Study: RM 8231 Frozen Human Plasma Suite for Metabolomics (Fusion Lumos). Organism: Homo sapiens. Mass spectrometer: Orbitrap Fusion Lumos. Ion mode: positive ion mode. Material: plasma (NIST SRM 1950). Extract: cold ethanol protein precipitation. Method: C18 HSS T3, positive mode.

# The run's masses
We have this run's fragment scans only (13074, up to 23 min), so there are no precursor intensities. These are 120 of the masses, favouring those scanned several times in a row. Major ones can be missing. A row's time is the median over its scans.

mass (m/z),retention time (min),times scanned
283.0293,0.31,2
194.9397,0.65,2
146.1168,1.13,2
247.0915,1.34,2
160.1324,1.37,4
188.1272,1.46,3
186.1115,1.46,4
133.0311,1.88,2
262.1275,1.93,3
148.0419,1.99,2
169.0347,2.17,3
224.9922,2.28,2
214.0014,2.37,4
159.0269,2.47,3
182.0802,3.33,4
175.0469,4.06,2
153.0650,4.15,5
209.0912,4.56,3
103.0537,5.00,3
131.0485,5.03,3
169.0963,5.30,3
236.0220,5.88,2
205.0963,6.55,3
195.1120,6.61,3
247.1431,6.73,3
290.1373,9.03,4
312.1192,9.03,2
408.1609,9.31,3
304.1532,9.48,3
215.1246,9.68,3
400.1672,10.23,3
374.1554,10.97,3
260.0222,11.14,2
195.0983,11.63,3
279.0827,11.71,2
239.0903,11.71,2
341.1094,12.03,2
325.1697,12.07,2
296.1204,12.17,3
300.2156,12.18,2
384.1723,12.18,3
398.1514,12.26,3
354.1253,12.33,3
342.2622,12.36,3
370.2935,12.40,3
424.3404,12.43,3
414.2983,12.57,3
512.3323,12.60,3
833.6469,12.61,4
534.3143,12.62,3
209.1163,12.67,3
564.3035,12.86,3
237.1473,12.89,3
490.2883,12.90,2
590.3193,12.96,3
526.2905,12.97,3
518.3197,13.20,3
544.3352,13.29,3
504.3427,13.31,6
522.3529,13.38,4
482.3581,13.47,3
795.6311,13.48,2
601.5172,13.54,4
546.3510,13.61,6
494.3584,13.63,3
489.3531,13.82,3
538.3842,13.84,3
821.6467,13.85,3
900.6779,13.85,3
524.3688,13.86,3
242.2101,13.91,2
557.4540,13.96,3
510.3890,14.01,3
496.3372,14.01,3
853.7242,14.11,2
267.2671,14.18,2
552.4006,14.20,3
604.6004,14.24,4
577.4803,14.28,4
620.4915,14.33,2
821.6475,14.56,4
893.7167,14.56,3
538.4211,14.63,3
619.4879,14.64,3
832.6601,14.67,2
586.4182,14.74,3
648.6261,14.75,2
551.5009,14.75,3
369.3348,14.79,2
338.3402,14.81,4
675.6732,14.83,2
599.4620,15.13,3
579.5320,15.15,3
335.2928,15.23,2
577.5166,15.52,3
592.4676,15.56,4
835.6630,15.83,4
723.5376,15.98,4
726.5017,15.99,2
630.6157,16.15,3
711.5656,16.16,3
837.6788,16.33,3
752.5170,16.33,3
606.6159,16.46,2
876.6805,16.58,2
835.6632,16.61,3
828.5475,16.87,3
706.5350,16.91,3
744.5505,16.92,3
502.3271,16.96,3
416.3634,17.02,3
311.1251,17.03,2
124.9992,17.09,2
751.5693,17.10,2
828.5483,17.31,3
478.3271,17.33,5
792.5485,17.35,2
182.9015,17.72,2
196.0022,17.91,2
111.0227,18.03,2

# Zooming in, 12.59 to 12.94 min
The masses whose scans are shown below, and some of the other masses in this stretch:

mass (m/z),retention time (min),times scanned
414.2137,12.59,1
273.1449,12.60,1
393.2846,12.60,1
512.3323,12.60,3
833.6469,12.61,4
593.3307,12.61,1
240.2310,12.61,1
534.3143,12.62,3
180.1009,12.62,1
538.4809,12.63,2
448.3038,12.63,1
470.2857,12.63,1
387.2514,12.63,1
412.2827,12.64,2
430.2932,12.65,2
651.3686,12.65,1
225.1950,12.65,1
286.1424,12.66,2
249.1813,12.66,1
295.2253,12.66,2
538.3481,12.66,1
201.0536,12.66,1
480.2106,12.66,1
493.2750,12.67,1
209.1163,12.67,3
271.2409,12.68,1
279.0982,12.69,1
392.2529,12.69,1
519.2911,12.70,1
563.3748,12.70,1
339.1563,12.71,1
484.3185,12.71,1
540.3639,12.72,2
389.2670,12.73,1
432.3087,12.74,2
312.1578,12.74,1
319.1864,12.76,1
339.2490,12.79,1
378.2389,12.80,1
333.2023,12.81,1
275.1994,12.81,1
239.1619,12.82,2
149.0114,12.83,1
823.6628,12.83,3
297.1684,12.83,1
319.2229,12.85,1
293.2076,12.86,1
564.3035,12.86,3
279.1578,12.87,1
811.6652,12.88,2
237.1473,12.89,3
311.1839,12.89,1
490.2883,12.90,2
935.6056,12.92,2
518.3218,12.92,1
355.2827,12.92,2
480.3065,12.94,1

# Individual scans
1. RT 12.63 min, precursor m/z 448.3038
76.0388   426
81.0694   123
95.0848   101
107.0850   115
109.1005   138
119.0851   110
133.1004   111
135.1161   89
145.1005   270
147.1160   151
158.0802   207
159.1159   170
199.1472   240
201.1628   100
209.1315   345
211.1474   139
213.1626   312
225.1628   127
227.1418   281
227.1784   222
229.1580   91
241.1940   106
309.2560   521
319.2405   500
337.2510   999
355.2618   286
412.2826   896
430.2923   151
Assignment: Putatively glycocholic acid (C26H43NO6, [M+H-H2O]+): CC(CCC(=O)NCC(=O)O)C1CCC2C3C(O)CC4CC(O)CCC4(C)C3CC(O)C12C Isomers are not excluded.
Peak formulas, by exact mass:
- 76.0388 = C2H6NO2+
- 81.0694 = C6H9+
- 95.0848 = C7H11+
- 107.0850 = C8H11+
- 109.1005 = C8H13+
- 119.0851 = C9H11+
- 133.1004 = C10H13+
- 135.1161 = C10H15+
- 145.1005 = C11H13+
- 158.0802 = C7H12NO3+
- 159.1159 = C12H15+
- 199.1472 = C15H19+
- 201.1628 = C15H21+
- 209.1315 = C16H17+
- 211.1474 = C16H19+
- 213.1626 = C16H21+
- 225.1628 = C17H21+
- 227.1418 = C16H19O+
- 227.1784 = C17H23+
- 241.1940 = C18H25+
- 309.2560 = C23H33+
- 319.2405 = C24H31+
- 337.2510 = C24H33O+
- 412.2826 = C26H38NO3+
- 430.2923 = C26H40NO4+

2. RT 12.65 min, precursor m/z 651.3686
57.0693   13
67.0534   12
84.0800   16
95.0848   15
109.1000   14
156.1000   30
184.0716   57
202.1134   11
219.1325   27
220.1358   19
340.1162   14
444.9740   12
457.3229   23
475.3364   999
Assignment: Tentative composition C33H56NaO11+. (p = 0.78).
Peak formulas, by exact mass:
- 475.3364 = C27H48NaO5+

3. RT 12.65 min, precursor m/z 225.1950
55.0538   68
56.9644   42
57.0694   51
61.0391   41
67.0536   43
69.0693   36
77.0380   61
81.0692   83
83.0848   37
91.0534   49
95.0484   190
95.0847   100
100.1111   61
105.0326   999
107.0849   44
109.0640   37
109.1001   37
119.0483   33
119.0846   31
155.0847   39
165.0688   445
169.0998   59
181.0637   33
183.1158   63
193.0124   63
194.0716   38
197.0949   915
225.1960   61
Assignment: Composition C13H25N2O+; not identified further. A better scan would help confirm this.

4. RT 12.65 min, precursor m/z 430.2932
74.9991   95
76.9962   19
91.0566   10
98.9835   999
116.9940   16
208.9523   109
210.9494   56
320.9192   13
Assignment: Appears at about the same time as scan 1, and the two masses fit one molecule, C26H43NO6, as [M+H-H2O]+ there and [M+H-2H2O]+ here. So this ion is probably C26H40NO4+.

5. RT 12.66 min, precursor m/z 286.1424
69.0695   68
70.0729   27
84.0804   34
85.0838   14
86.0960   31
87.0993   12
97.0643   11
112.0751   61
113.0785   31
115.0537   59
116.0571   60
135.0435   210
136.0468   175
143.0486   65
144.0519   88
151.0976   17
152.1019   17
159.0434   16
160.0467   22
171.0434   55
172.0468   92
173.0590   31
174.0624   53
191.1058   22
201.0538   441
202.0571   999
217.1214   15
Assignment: Composition C17H20NO3+; not identified further. Much of the strong signal is not assigned to this ion.

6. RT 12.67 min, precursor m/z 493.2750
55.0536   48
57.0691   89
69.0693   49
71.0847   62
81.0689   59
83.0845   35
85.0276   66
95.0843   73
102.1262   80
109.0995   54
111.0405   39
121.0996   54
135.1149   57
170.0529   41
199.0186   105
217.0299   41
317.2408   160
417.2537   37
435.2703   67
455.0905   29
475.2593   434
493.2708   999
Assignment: Tentative composition C25H42NaO8+.

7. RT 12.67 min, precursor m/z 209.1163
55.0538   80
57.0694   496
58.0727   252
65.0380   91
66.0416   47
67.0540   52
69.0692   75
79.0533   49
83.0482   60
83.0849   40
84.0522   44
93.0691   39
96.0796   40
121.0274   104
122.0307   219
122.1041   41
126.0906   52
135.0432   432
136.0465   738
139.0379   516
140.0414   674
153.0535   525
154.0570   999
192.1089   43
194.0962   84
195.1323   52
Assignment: Tentative composition C12H17O3+. Much of the strong signal is not assigned to this ion.

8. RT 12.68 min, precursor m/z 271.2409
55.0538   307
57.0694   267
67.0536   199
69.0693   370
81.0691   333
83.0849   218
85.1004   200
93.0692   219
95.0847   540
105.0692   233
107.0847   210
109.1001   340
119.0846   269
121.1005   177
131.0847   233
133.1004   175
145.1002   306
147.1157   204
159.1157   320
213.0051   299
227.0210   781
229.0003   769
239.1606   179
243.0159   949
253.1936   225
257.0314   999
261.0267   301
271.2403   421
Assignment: Tentative composition C20H31+.

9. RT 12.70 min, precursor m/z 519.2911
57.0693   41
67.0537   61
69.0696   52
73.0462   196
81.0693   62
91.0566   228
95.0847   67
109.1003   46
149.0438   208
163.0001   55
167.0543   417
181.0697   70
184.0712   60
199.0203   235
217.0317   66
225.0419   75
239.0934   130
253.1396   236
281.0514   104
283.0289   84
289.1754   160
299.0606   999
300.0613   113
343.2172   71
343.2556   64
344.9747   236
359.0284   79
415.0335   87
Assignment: Small ions: 149.0438 C5H9O5+, 95.0847 C7H11+, 81.0693 C6H9+, 69.0696 C5H9+, 67.0537 C5H7+. No formula scored well. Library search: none.

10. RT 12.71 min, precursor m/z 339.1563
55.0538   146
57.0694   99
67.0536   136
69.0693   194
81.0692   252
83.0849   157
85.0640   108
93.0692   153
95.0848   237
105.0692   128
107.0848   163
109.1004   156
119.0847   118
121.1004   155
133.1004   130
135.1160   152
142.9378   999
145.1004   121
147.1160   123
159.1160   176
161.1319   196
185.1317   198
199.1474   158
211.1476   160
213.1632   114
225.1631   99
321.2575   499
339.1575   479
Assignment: Small ions: 159.1160 C12H15+, 147.1160 C11H15+, 145.1004 C11H13+, 135.1160 C10H15+, 133.1004 C10H13+, 121.1004 C9H13+, 119.0847 C9H11+, 109.1004 C8H13+, 107.0848 C8H11+, 105.0692 C8H9+, 95.0848 C7H11+, 93.0692 C7H9+, 85.0640 C5H9O+, 83.0849 C6H11+, 81.0692 C6H9+, 69.0693 C5H9+, 67.0536 C5H7+, 57.0694 C4H9+, 55.0538 C4H7+. No formula scored well. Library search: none.

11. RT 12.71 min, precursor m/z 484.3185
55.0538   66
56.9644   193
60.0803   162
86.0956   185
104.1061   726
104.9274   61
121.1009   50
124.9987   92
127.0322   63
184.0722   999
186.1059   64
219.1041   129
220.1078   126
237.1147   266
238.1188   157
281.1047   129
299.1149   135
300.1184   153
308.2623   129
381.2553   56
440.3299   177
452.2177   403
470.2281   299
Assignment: Small ions: 104.1061 C5H14NO+, 86.0956 C5H12N+, 60.0803 C3H10N+, 55.0538 C4H7+. Possible markers: 104.1061 (choline). No formula scored well. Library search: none.

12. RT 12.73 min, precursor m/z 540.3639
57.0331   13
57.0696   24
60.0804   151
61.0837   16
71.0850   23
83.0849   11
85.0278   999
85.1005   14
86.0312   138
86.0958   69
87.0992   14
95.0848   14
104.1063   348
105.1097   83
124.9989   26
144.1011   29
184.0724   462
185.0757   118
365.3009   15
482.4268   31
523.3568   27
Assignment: Tentatively the lipid LPC 18:0;O (C26H54NO8P, [M+H]+). (p = 0.65).
Peak formulas, by exact mass:
- 60.0804 = C3H10N+
- 85.0278 = C4H5O2+
- 86.0958 = C5H12N+
- 104.1063 = C5H14NO+
- 184.0724 = C5H15NO4P+

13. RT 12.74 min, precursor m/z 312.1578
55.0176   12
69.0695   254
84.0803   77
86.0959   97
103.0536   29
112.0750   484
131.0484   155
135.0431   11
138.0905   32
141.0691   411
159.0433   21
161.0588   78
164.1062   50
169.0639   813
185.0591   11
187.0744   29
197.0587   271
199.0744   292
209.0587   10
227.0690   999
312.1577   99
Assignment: [M+H]+ of C19H21NO3, probably Piperettine, O=C(C=CC=CC=Cc1ccc2c(c1)OCO2)N1CCCCC1. (p = 0.72).
Peak formulas, by exact mass:
- 69.0695 = C5H9+
- 84.0803 = C5H10N+ tetrahydropyridinium (piperidine type)
- 86.0959 = C5H12N+
- 112.0750 = C6H10NO+
- 131.0484 = C9H7O+
- 141.0691 = C11H9+
- 161.0588 = C10H9O2+
- 164.1062 = C10H14NO+
- 169.0639 = C12H9O+
- 197.0587 = C13H9O2+
- 199.0744 = C13H11O2+
- 227.0690 = C14H11O3+
- 312.1577 = precursor
Chance of each structure for C19H21NO3 [M+H]+:
- Piperettine, O=C(C=CC=CC=Cc1ccc2c(c1)OCO2)N1CCCCC1 (0.72)
- other (0.28)

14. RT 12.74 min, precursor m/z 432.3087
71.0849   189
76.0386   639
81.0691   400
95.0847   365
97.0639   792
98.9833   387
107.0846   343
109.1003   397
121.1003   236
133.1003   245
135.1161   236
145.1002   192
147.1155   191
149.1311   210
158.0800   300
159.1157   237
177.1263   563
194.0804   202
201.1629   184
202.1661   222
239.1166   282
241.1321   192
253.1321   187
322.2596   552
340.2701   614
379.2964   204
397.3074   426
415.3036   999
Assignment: [M+H-H2O]+ of C26H43NO5; a weak lead is Glycoursodeoxycholic acid, CC(CCC(=O)NCC(=O)O)C1CCC2C3C(O)CC4CC(O)CCC4(C)C3CCC12C or something close to it. (p = 0.51).
Peak formulas, by exact mass:
- 71.0849 = C5H11+
- 76.0386 = C2H6NO2+
- 81.0691 = C6H9+
- 95.0847 = C7H11+
- 97.0639 = C6H9O+
- 107.0846 = C8H11+
- 109.1003 = C8H13+
- 121.1003 = C9H13+
- 133.1003 = C10H13+
- 135.1161 = C10H15+
- 145.1002 = C11H13+
- 147.1155 = C11H15+
- 149.1311 = C11H17+
- 158.0800 = C7H12NO3+
- 159.1157 = C12H15+
- 177.1263 = C12H17O+
- 194.0804 = C10H12NO3+
- 201.1629 = C15H21+
- 415.3036 = C26H41NO3+•

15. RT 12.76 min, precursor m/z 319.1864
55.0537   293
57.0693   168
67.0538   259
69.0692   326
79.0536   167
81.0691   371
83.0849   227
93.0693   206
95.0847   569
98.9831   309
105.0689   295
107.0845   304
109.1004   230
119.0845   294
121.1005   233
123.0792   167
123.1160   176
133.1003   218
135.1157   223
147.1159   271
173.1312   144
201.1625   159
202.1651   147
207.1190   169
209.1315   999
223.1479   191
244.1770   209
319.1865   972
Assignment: Tentative composition C19H27O4+. (p = 0.69).
Peak formulas, by exact mass:
- 55.0537 = C4H7+
- 57.0693 = C4H9+
- 67.0538 = C5H7+
- 69.0692 = C5H9+
- 79.0536 = C6H7+
- 81.0691 = C6H9+
- 83.0849 = C6H11+
- 93.0693 = C7H9+
- 95.0847 = C7H11+
- 105.0689 = C8H9+
- 107.0845 = C8H11+
- 109.1004 = C8H13+
- 119.0845 = C9H11+
- 121.1005 = C9H13+
- 123.0792 = C8H11O+
- 123.1160 = C9H15+
- 133.1003 = C10H13+
- 135.1157 = C10H15+
- 147.1159 = C11H15+
- 173.1312 = C13H17+
- 201.1625 = C15H21+
- 209.1315 = C16H17+
- 319.1865 = precursor
Chance of each structure for C19H26O4 [M+H]+:
- CCC(=CCOc1ccc2c(c1)OCO2)CCC1OC1(C)CC (0.05)
- CCCC1(C)OC1CCC(C)=CCOc1ccc2c(c1)OCO2 (0.05)
- other (0.90)

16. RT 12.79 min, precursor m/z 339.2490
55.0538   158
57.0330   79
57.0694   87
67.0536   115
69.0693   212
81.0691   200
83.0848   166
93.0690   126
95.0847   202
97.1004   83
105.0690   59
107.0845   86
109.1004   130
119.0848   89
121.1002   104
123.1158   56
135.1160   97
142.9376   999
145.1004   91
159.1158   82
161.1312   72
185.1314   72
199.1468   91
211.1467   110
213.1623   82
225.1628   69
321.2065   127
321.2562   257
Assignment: Small ions: 135.1160 C10H15+, 123.1158 C9H15+, 121.1002 C9H13+, 119.0848 C9H11+, 109.1004 C8H13+, 107.0845 C8H11+, 105.0690 C8H9+, 97.1004 C7H13+, 95.0847 C7H11+, 93.0690 C7H9+, 83.0848 C6H11+, 81.0691 C6H9+, 69.0693 C5H9+, 67.0536 C5H7+, 57.0694 C4H9+, 57.0330 C3H5O+, 55.0538 C4H7+. No formula scored well. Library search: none.

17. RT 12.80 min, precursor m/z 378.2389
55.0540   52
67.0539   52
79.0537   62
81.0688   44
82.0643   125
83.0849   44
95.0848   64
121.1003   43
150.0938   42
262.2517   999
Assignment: Composition C18H37NO5P+; not identified further.

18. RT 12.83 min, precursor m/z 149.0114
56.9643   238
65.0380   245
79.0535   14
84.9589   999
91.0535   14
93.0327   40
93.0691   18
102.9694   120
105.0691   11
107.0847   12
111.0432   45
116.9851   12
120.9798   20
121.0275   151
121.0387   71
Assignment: Probably not a sample metabolite as such: calcium adduct ion, CaC3H9O4+. A better scan would help confirm this. (p = 0.94)

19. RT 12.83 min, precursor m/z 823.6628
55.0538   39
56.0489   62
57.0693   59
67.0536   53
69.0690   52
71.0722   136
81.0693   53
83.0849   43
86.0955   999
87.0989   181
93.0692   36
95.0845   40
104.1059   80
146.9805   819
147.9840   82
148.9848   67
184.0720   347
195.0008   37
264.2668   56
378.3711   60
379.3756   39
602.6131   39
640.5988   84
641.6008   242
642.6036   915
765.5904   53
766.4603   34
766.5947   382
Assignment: Probably SM 41:1;O2, C46H93N2O6P, as [M+Na]+. (p = 0.79).
Peak formulas, by exact mass:
- 56.0489 = C3H6N+
- 57.0693 = C4H9+
- 67.0536 = C5H7+
- 69.0690 = C5H9+
- 81.0693 = C6H9+
- 83.0849 = C6H11+
- 86.0955 = C5H12N+
- 95.0845 = C7H11+
- 104.1059 = C5H14NO+
- 146.9805 = C2H5NaO4P+
- 264.2668 = C18H34N+
- 378.3711 = C25H48NO+
- 640.5988 = C43H78NO2+

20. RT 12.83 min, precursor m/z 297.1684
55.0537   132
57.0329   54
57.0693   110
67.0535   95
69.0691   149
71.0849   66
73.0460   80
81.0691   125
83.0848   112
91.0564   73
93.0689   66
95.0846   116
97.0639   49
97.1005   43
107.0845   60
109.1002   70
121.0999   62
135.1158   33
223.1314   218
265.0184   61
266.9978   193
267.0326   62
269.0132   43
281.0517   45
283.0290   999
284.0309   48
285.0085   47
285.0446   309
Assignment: Tentative composition C16H25O5+. This ion alone may not settle the call.

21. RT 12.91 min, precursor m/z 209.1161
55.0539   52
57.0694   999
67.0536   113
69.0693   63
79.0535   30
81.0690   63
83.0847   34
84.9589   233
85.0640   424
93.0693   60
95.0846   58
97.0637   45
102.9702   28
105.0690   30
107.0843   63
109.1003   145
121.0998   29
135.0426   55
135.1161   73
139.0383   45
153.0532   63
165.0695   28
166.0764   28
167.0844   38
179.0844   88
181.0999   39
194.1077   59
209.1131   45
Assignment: Likely formula C12H16O3 ([M+H]+, ion C12H17O3+). (p = 0.82).
Peak formulas, by exact mass:
- 55.0539 = C4H7+
- 57.0694 = C4H9+
- 67.0536 = C5H7+
- 69.0693 = C5H9+
- 81.0690 = C6H9+
- 85.0640 = C5H9O+
- 93.0693 = C7H9+
- 95.0846 = C7H11+
- 97.0637 = C6H9O+
- 107.0843 = C8H11+
- 109.1003 = C8H13+
- 135.0426 = C8H7O2+
- 135.1161 = C10H15+
- 139.0383 = C7H7O3+
- 153.0532 = C8H9O3+

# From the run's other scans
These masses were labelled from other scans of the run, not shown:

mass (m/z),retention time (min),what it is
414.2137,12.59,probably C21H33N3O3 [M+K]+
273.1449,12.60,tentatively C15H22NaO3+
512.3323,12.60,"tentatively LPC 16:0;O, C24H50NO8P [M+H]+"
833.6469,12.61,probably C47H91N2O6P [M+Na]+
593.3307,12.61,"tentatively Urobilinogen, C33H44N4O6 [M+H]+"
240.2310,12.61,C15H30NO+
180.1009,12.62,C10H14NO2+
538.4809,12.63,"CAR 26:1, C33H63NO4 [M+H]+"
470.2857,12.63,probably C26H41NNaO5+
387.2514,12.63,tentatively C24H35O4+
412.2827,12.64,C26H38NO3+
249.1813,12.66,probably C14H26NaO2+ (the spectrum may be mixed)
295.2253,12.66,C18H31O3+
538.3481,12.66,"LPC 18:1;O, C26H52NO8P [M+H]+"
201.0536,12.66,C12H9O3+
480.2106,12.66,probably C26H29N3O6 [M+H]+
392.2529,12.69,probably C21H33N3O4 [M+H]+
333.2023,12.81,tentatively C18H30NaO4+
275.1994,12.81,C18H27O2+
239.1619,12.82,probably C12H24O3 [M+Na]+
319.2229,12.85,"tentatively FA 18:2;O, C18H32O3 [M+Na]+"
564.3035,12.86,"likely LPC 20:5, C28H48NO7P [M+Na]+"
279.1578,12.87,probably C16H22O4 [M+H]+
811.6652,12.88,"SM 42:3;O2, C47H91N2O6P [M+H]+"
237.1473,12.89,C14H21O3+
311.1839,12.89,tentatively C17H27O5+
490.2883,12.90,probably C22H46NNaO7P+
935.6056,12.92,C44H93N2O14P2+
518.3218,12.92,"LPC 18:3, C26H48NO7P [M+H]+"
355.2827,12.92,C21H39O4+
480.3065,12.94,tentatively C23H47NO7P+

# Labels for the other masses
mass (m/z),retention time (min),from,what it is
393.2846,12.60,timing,probably [M+NH4]+ of the molecule that gives 414.2137 (C21H33N3O3)
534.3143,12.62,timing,probably [M+Na]+ of the molecule that gives 512.3323 (tentatively LPC 16:0;O)
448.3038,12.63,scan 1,"putatively glycocholic acid, C26H43NO6 [M+H-H2O]+"
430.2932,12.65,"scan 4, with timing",probably [M+H-2H2O]+ of the molecule that gives 448.3038 (putatively glycocholic acid)
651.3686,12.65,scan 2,tentatively C33H56NaO11+
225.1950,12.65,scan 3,probably C13H25N2O+
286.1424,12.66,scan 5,probably C17H20NO3+ (the spectrum may be mixed)
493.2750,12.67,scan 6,tentatively C25H42NaO8+
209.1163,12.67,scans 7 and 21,probably C12H16O3 [M+H]+
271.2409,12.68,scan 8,tentatively C20H31+
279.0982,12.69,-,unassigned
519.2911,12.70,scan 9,unassigned
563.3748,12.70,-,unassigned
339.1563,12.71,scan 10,unassigned
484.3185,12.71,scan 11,unassigned
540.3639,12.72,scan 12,"tentatively LPC 18:0;O, C26H54NO8P [M+H]+"
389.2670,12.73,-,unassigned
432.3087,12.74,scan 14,"tentatively Glycoursodeoxycholic acid or an isomer, C26H43NO5 [M+H-H2O]+"
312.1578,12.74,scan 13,"likely Piperettine, C19H21NO3 [M+H]+"
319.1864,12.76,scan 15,tentatively C19H27O4+
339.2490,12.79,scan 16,unassigned
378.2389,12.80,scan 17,probably C18H37NO5P+
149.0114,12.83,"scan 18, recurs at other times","probably a calcium adduct ion (perhaps background, or a peak's tail)"
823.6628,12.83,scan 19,"likely SM 41:1;O2, C46H93N2O6P [M+Na]+"
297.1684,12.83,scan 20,tentatively C16H25O5+
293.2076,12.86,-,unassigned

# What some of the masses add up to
- At 12.59 min, 2 masses probably come from one molecule, C21H33N3O3: 414.2137 [M+K]+ and 393.2846 [M+NH4]+.
- At 12.60 min, 2 masses probably come from one molecule, tentatively LPC 16:0;O (C24H50NO8P): 512.3323 [M+H]+ and 534.3143 [M+Na]+.
- At 12.63 min, 2 masses probably come from one molecule, putatively glycocholic acid (C26H43NO6): 448.3038 [M+H-H2O]+ and 430.2932 [M+H-2H2O]+.